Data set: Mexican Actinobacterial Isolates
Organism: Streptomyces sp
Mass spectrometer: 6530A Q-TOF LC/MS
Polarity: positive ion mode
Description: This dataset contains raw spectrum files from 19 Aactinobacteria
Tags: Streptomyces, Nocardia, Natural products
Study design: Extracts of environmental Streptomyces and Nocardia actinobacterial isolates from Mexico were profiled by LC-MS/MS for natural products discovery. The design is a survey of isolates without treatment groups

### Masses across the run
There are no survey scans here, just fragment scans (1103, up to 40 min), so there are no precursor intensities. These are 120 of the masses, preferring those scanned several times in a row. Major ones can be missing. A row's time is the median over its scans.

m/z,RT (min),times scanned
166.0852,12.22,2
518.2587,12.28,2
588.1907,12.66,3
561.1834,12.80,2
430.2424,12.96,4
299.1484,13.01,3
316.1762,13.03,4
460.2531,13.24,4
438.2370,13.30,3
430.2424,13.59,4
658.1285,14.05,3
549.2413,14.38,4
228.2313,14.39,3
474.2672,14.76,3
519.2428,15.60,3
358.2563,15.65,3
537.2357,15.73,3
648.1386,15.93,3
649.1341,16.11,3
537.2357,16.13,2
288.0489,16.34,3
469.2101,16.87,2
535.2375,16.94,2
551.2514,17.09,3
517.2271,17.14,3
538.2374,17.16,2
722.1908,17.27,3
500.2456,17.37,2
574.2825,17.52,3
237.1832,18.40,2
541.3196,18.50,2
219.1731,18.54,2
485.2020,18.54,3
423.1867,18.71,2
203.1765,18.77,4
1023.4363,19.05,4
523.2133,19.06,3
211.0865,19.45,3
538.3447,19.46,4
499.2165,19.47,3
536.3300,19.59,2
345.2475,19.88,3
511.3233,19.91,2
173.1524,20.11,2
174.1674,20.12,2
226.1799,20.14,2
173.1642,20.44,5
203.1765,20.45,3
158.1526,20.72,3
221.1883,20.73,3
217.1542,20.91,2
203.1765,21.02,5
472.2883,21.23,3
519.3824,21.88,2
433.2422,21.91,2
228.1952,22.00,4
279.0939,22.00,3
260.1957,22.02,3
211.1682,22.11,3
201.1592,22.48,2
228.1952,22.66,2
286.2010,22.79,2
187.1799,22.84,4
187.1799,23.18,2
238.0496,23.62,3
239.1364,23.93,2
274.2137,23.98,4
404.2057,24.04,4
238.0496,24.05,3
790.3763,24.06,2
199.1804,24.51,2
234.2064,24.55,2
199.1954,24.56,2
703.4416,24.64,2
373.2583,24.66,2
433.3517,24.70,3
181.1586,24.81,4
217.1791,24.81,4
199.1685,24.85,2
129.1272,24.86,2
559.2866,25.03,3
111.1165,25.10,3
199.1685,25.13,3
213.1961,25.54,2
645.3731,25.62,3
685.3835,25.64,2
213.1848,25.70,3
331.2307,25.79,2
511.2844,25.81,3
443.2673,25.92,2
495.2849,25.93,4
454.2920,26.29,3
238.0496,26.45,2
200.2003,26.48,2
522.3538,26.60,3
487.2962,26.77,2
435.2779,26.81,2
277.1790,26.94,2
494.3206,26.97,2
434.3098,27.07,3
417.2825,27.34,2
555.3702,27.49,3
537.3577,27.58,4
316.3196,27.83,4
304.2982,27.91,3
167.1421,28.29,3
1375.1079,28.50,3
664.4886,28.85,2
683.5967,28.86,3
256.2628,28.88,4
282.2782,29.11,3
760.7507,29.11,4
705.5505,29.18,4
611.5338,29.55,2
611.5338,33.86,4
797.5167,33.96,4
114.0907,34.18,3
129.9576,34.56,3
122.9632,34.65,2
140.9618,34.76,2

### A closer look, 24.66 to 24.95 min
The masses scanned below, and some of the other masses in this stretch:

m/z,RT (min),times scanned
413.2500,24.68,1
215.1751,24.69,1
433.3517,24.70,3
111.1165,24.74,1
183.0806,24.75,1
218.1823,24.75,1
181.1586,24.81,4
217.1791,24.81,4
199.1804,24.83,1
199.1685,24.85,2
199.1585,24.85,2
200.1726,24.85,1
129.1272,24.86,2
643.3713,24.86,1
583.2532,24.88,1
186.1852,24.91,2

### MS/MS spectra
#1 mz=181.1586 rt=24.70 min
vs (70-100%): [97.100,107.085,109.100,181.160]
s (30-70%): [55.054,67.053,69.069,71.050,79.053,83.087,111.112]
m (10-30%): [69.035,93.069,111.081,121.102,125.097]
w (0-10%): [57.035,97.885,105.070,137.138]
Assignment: The ion is C12H21O+. Confidence 1.00.
Assigned peaks: 181.160 C12H21O+ precursor; 125.097 C8H13O+; 121.102 C9H13+; 111.081 C7H11O+; 109.100 C8H13+; 107.085 C8H11+; 97.100 C7H13+; 93.069 C7H9+; 83.087 C6H11+; 79.053 C6H7+; 71.050 C4H7O+; 69.069 C5H9+; 69.035 C4H5O+; 67.053 C5H7+; 57.035 C3H5O+; 55.054 C4H7+

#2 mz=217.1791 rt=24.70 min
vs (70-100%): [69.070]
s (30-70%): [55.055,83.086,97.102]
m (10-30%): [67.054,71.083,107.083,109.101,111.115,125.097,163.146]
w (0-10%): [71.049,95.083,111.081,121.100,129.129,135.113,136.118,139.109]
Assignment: Likely formula C12H24O3 ([M+H]+, ion C12H25O3+). Confidence 0.98.
Assigned peaks: 163.146 C12H19+; 121.100 C9H13+; 111.115 C8H15+; 111.081 C7H11O+; 109.101 C8H13+; 97.102 C7H13+; 83.086 C6H11+; 71.049 C4H7O+; 69.070 C5H9+; 67.054 C5H7+; 55.055 C4H7+

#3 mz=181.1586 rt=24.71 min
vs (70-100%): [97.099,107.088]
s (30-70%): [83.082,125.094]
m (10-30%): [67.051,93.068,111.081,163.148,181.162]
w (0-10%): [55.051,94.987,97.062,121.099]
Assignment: The ion is C12H21O+. Much of the strong signal is not assigned to this ion.

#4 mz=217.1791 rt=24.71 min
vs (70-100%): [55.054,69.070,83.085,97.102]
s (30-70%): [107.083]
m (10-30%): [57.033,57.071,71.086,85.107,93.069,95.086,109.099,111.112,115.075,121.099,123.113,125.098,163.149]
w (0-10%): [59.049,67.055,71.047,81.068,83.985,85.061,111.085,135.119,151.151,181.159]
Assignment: Likely formula C12H24O3 ([M+H]+, ion C12H25O3+). Confidence 0.98.
Assigned peaks: 181.159 C12H21O+; 163.149 C12H19+; 135.119 C10H15+; 121.099 C9H13+; 115.075 C6H11O2+; 109.099 C8H13+; 97.102 C7H13+; 95.086 C7H11+; 93.069 C7H9+; 83.085 C6H11+; 81.068 C6H9+; 71.086 C5H11+; 69.070 C5H9+; 67.055 C5H7+; 59.049 C3H7O+; 57.071 C4H9+; 57.033 C3H5O+; 55.054 C4H7+

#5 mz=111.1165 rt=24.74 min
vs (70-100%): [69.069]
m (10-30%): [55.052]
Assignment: The ion is C8H15+. Confidence 1.00.
Assigned peaks: 69.069 C5H9+

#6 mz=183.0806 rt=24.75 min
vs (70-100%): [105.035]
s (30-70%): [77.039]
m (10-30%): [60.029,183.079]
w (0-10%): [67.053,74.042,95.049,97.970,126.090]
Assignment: The ion is C13H11O+. Confidence 0.98. Class: Benzene and substituted derivatives.
Assigned peaks: 183.079 C13H11O+ precursor; 105.035 C7H5O+; 95.049 C6H7O+; 77.039 C6H5+; 67.053 C5H7+

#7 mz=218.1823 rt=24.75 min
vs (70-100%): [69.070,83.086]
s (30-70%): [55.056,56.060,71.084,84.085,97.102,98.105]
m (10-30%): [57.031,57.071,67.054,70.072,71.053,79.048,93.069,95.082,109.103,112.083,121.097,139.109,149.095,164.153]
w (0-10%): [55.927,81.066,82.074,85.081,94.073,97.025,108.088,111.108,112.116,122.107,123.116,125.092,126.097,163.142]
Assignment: Likely formula C12H24O3 ([M+H]+, ion C12H25O3+). The selected precursor is its M+1 isotope peak. Confidence 0.93.

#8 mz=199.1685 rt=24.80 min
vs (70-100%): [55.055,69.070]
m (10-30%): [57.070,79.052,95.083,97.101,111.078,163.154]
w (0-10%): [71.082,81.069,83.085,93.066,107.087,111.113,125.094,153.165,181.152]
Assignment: Appears at about the same time as scan 2, and together they fit one molecule, C12H24O3, as [M+H]+ there and [M+H-H2O]+ here. The ion is then C12H23O2+.
Assigned peaks: 97.101 C7H13+; 83.085 C6H11+; 81.069 C6H9+; 79.052 C6H7+; 69.070 C5H9+; 57.070 C4H9+; 55.055 C4H7+

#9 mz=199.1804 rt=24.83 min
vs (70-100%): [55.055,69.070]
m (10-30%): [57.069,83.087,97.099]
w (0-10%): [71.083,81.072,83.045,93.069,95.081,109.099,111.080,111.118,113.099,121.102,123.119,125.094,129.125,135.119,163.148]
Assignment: Best ion formula, uncertain: C11H23N2O+. Confidence 0.66.
Assigned peaks: 111.118 C8H15+; 111.080 C7H11O+; 93.069 C7H9+; 69.070 C5H9+; 57.069 C4H9+; 55.055 C4H7+

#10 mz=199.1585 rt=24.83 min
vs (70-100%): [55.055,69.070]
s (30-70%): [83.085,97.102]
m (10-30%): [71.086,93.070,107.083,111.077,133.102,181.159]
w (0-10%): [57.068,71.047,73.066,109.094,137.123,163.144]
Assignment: No formula scored well. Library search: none.

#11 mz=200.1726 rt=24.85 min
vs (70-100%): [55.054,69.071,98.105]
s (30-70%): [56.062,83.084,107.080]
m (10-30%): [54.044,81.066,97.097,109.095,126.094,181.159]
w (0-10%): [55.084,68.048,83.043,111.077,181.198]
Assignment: Best ion formula, uncertain: C12H23O2+. The selected precursor is its M+1 isotope peak.

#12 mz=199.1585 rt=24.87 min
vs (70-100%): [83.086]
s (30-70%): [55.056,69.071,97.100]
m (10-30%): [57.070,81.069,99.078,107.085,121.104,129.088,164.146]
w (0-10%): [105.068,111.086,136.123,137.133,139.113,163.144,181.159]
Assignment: No formula scored well. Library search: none.

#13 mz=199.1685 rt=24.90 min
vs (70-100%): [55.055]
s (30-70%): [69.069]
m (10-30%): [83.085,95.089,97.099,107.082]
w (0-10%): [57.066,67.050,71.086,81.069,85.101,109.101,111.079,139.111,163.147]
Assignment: This mass peaks at the same time as that of scan 2, and together they fit one molecule, C12H24O3, as [M+H]+ there and [M+H-H2O]+ here. The ion is then C12H23O2+.
Assigned peaks: 139.111 C9H15O+; 111.079 C7H11O+; 109.101 C8H13+; 85.101 C6H13+; 83.085 C6H11+; 81.069 C6H9+; 71.086 C5H11+; 69.069 C5H9+; 55.055 C4H7+

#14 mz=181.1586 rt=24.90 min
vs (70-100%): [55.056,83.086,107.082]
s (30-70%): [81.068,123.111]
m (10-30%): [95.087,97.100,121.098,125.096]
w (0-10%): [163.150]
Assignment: Likely formula C12H20O ([M+H]+, ion C12H21O+). Confidence 0.90.
Assigned peaks: 125.096 C8H13O+; 97.100 C7H13+; 95.087 C7H11+; 83.086 C6H11+; 55.056 C4H7+

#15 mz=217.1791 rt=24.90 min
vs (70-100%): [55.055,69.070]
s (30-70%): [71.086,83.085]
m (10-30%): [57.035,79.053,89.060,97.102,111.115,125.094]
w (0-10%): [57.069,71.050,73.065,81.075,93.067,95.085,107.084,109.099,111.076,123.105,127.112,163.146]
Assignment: Likely formula C12H24O3 ([M+H]+, ion C12H25O3+). Confidence 0.98.
Assigned peaks: 163.146 C12H19+; 127.112 C8H15O+; 111.115 C8H15+; 109.099 C8H13+; 107.084 C8H11+; 97.102 C7H13+; 95.085 C7H11+; 83.085 C6H11+; 79.053 C6H7+; 73.065 C4H9O+; 71.086 C5H11+; 71.050 C4H7O+; 69.070 C5H9+; 57.069 C4H9+; 57.035 C3H5O+; 55.055 C4H7+

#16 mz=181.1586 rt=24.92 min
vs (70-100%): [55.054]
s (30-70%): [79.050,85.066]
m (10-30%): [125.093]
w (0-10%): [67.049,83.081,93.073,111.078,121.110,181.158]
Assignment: Likely formula C12H20O ([M+H]+, ion C12H21O+). Confidence 0.76.
Assigned peaks: 181.158 C12H21O+ precursor; 85.066 C5H9O+; 55.054 C4H7+

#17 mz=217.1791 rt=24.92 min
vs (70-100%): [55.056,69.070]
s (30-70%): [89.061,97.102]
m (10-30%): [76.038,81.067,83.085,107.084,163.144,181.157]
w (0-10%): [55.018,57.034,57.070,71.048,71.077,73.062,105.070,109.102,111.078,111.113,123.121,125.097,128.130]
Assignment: Likely formula C12H24O3 ([M+H]+, ion C12H25O3+). Confidence 0.98.
Assigned peaks: 181.157 C12H21O+; 109.102 C8H13+; 107.084 C8H11+; 105.070 C8H9+; 97.102 C7H13+; 83.085 C6H11+; 71.048 C4H7O+; 69.070 C5H9+; 57.070 C4H9+; 57.034 C3H5O+; 55.056 C4H7+; 55.018 C3H3O+

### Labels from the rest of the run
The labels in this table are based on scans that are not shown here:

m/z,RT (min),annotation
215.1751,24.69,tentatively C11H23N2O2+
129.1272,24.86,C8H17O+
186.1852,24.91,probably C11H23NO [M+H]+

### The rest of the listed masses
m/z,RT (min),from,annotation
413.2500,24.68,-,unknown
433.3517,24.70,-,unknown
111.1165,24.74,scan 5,C8H15+
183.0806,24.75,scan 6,C13H11O+
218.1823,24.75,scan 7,perhaps an isotope peak of C12H25O3+
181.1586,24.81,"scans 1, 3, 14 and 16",probably C12H20O [M+H]+
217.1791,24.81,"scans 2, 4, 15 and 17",probably C12H24O3 [M+H]+
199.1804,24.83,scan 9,tentatively C11H23N2O+
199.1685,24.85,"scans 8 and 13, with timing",probably [M+H-H2O]+ of the molecule that gives 217.1791 (C12H24O3)
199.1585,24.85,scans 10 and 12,unknown
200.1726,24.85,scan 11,perhaps an isotope peak of C12H23O2+
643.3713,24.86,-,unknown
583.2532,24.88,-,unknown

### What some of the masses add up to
- At 24.81 min, 2 masses probably come from one molecule, C12H24O3: 217.1791 [M+H]+ and 199.1685 [M+H-H2O]+.